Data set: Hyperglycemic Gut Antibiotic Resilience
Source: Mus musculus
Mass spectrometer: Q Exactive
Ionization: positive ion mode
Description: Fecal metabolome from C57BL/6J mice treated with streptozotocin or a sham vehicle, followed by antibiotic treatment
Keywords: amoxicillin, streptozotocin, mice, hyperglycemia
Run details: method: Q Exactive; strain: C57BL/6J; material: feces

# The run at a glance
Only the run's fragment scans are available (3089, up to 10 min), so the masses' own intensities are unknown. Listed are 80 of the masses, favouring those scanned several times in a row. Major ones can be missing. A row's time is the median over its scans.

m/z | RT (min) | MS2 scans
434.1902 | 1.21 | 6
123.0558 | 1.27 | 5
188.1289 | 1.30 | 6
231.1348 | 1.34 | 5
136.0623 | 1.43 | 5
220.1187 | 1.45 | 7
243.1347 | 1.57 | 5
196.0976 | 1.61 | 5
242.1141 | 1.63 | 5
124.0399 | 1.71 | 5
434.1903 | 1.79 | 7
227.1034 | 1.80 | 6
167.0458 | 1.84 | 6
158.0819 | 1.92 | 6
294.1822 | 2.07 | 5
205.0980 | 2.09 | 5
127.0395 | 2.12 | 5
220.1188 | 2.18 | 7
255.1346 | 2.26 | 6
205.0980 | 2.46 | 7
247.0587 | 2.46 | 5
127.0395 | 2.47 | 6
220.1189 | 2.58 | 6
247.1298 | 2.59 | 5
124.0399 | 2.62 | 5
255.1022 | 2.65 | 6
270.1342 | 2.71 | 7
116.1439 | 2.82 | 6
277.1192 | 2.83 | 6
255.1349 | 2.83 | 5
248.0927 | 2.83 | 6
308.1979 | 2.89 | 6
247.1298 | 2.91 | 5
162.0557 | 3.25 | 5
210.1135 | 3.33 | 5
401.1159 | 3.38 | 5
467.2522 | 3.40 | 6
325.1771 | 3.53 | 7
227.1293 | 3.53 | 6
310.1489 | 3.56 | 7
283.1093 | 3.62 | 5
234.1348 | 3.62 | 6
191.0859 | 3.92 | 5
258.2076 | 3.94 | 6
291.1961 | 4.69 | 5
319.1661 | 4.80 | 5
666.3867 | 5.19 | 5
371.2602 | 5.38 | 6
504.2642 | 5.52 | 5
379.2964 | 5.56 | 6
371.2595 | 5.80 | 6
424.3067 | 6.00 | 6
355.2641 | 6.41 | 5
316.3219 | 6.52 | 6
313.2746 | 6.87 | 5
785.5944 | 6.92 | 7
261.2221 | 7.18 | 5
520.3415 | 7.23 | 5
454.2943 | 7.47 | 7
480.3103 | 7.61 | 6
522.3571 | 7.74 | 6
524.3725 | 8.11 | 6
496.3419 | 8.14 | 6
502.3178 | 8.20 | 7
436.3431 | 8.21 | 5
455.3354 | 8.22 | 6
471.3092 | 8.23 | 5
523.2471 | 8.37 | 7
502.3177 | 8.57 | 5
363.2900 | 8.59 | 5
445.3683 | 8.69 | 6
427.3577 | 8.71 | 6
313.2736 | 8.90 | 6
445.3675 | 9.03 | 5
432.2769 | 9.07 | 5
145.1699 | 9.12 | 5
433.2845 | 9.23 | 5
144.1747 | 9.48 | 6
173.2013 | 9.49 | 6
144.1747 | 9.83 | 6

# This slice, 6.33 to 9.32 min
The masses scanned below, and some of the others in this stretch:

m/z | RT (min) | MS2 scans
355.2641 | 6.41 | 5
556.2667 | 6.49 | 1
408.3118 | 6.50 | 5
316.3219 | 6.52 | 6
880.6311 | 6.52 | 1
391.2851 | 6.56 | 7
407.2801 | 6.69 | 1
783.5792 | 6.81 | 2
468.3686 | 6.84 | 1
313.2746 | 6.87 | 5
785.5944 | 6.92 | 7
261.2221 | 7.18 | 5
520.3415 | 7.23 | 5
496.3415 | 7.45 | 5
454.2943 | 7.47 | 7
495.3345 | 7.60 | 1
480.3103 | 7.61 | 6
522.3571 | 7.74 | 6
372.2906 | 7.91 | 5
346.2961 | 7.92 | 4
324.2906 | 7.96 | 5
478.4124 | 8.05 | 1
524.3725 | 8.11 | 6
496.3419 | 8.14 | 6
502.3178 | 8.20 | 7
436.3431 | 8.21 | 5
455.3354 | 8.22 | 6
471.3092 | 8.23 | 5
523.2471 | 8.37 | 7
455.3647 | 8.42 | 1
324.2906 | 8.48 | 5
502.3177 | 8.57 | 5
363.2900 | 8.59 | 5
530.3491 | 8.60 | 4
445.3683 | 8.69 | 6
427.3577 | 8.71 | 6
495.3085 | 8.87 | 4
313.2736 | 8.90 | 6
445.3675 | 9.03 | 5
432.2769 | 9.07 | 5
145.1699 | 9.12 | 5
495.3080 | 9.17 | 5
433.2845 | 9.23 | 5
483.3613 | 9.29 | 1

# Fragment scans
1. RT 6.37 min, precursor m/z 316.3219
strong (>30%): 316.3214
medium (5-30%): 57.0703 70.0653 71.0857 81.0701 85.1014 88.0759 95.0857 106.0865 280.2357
Ion formula C19H42NO2+; adduct and structure open. (p = 1.00).
Peaks:
  57.0703 C4H9+
  71.0857 C5H11+
  81.0701 C6H9+
  85.1014 C6H13+
  95.0857 C7H11+
  316.3214 C19H42NO2+ (precursor)

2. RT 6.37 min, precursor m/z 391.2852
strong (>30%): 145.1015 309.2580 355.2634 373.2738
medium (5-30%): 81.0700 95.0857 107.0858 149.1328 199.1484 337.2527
Level 2: 12-Ketolithocholic acid | C24H38O4 | [M+H]+ | CC(CCC(=O)O)C1CCC2C3CCC4CC(O)CCC4(C)C3CC(=O)C12C. Compound class: Lipids and lipid-like molecules > Steroids and steroid derivatives.
Peaks:
  81.0700 C6H9+
  95.0857 C7H11+
  107.0858 C8H11+
  145.1015 C11H13+
  149.1328 C11H17+
  199.1484 C15H19+
  309.2580 C23H33+
  337.2527 C24H33O+
  355.2634 C24H35O2+
  373.2738 C24H37O3+

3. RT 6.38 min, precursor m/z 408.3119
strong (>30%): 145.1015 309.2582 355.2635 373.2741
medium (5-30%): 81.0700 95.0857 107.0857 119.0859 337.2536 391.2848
[M+NH4]+ of 12-Ketolithocholic acid (C24H38O4); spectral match. C(CC(C)C1CCC2C3CCC4CC(O)CCC4(C)C3CC(=O)C12C)C(=O)O. (Lipids and lipid-like molecules > Steroids and steroid derivatives).
Peaks:
  81.0700 C6H9+
  95.0857 C7H11+
  107.0857 C8H11+
  119.0859 C9H11+
  145.1015 C11H13+
  309.2582 C23H33+
  337.2536 C24H33O+
  355.2635 C24H35O2+
  373.2741 C24H37O3+
  391.2848 C24H39O4+

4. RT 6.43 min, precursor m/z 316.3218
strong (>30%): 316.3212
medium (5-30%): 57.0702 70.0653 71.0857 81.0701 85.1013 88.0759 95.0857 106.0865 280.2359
Ion formula C19H42NO2+; adduct and structure open. (p = 1.00).
Peaks:
  57.0702 C4H9+
  71.0857 C5H11+
  81.0701 C6H9+
  85.1013 C6H13+
  95.0857 C7H11+
  316.3212 C19H42NO2+ (precursor)

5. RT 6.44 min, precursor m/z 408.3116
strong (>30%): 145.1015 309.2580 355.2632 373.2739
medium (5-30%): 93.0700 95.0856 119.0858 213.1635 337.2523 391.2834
Putatively 12-Ketolithocholic acid (C24H38O4, [M+NH4]+): CC(CCC(=O)O)C1CCC2C3CCC4CC(O)CCC4(C)C3CC(=O)C12C. Compound class: Steroids and steroid derivatives.
Peaks:
  93.0700 C7H9+
  95.0856 C7H11+
  119.0858 C9H11+
  145.1015 C11H13+
  213.1635 C16H21+
  309.2580 C23H33+
  337.2523 C24H33O+
  355.2632 C24H35O2+
  373.2739 C24H37O3+
  391.2834 C24H39O4+

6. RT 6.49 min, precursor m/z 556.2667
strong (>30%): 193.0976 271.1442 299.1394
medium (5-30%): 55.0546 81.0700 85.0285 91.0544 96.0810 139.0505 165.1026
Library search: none. Candidate ion formulas, none certain: C29H38N3O8+, score 0.08. Fragments with one fitting formula: 139.0505 C6H7N2O2+, 96.0810 C6H10N+, 91.0544 C7H7+, 85.0285 C4H5O2+, 81.0700 C6H9+, 55.0546 C4H7+.

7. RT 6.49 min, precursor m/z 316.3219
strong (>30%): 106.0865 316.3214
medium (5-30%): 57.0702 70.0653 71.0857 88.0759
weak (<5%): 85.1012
Ion formula C19H42NO2+; adduct and structure open. (p = 1.00).
Peaks:
  57.0702 C4H9+
  71.0857 C5H11+
  85.1012 C6H13+
  316.3214 C19H42NO2+ (precursor)

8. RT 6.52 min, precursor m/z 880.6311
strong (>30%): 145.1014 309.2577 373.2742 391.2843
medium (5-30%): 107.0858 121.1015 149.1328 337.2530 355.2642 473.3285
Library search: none. No confident formula. Fragments with one fitting formula: 149.1328 C11H17+, 145.1014 C11H13+, 107.0858 C8H11+.

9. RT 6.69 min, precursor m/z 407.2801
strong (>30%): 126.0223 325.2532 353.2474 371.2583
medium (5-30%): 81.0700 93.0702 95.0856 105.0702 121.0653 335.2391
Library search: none. No confident formula. Losses from the precursor: 2 H2O to 371.2583, 3 H2O to 353.2474. Fragments with one fitting formula: 121.0653 C8H9O+, 105.0702 C8H9+, 95.0856 C7H11+, 93.0702 C7H9+, 81.0700 C6H9+.

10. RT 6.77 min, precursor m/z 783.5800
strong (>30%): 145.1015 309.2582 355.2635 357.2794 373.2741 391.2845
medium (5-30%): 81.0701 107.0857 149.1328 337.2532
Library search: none. No confident formula. Fragments with one fitting formula: 149.1328 C11H17+, 145.1015 C11H13+, 107.0857 C8H11+, 81.0701 C6H9+.

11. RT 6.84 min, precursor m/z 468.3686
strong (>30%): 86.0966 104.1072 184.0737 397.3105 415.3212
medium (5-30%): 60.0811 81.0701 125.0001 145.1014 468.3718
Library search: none. No confident formula. Fragments with one fitting formula: 145.1014 C11H13+, 104.1072 C5H14NO+, 86.0966 C5H12N+, 81.0701 C6H9+, 60.0811 C3H10N+. Possible markers: 104.1072 (choline).

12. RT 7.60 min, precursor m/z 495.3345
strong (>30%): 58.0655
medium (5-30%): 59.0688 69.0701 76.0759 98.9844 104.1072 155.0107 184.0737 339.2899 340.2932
Tentative composition C29H43N4O3+. This spectrum alone may not be enough to confirm it. (p = 0.53).
Peaks:
  58.0655 C3H8N+
  69.0701 C5H9+
  76.0759 C3H10NO+
  104.1072 C5H14NO+
  339.2899 C21H39O3+

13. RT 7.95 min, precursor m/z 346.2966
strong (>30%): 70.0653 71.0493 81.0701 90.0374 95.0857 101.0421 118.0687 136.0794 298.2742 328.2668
Ion formula C19H40NO4+; adduct and structure open. A better scan would help confirm this. (p = 0.95).
Peaks:
  71.0493 C4H7O+
  81.0701 C6H9+
  95.0857 C7H11+
  298.2742 C18H36NO2+

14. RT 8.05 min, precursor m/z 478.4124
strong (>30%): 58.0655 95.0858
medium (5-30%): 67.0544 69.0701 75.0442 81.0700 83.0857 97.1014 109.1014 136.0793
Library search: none. Candidate ion formulas, none certain: C26H56NO6+, score 0.55. If C26H56NO6+: assigned ions: 109.1014 C8H13+, 97.1014 C7H13+, 95.0858 C7H11+, 83.0857 C6H11+, 81.0700 C6H9+, 75.0442 C3H7O2+, 69.0701 C5H9+, 67.0544 C5H7+.

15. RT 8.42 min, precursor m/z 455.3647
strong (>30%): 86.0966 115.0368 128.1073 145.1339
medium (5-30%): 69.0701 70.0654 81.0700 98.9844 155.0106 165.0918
Likely formula C29H46N2O2 ([M+H]+, ion C29H47N2O2+). A better scan would help confirm this. (p = 0.76).
Peaks:
  69.0701 C5H9+
  70.0654 C4H8N+
  81.0700 C6H9+
  86.0966 C5H12N+
  128.1073 C7H14NO+
  145.1339 C7H17N2O+
  165.0918 C10H13O2+

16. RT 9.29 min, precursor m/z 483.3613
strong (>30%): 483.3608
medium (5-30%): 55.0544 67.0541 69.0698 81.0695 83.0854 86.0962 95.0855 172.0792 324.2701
Likely formula C27H50N2O3S ([M+H]+, ion C27H51N2O3S+). (p = 0.81). Likely class: Carboxylic acids and derivatives.
Peaks:
  55.0544 C4H7+
  67.0541 C5H7+
  69.0698 C5H9+
  81.0695 C6H9+
  83.0854 C6H11+
  86.0962 C5H12N+
  95.0855 C7H11+
  172.0792 C8H14NOS+
  483.3608 C27H51N2O3S+ (precursor)

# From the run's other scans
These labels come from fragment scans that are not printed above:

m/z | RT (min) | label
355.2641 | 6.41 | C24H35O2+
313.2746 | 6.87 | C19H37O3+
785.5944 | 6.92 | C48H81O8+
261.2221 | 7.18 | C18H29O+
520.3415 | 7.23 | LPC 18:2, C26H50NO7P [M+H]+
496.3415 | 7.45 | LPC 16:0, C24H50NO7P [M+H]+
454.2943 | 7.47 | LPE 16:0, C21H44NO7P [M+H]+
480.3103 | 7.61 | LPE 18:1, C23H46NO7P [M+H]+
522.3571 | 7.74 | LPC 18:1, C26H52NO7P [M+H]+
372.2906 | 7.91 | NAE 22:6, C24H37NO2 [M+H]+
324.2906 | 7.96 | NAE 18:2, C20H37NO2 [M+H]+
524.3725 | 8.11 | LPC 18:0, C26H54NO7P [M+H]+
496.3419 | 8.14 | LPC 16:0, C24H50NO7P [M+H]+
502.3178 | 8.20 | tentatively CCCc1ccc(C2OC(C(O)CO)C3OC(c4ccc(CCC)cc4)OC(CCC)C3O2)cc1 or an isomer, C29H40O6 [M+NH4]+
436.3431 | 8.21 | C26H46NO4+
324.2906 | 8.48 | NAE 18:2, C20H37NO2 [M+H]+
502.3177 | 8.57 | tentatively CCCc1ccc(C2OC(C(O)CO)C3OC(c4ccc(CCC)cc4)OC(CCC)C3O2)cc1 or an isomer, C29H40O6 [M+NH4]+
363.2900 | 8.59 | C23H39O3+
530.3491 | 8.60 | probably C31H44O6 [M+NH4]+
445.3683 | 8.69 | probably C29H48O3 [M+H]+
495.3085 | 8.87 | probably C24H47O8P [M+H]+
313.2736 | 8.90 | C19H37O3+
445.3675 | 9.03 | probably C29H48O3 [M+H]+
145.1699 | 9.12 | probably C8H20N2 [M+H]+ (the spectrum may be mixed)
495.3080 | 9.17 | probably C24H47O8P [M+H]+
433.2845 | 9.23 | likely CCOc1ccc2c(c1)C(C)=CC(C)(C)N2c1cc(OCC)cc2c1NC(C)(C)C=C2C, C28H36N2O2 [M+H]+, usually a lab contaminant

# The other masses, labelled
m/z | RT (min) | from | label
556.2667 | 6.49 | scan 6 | not assigned
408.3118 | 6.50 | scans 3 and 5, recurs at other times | putatively 12-Ketolithocholic acid, C24H38O4 [M+NH4]+ (perhaps background, or a peak's tail)
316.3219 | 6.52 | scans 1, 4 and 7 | C19H42NO2+
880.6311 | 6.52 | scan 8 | not assigned
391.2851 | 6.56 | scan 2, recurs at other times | putatively 12-Ketolithocholic acid, C24H38O4 [M+H]+ (perhaps background, or a peak's tail)
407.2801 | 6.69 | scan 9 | not assigned
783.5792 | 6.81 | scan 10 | not assigned
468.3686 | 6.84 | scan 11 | not assigned
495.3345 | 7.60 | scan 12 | tentatively C29H43N4O3+
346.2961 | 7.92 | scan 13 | probably C19H40NO4+
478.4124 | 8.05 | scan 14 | not assigned
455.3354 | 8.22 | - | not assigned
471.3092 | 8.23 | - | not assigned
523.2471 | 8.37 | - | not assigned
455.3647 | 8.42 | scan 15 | probably C29H46N2O2 [M+H]+
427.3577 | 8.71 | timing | probably [M+H-H2O]+ of the molecule that gives 445.3683 (C29H48O3)
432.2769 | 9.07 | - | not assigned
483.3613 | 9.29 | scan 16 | probably C27H50N2O3S [M+H]+

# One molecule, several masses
- At 8.69 min, 2 masses probably come from one molecule, C29H48O3: 445.3683 [M+H]+ and 427.3577 [M+H-H2O]+.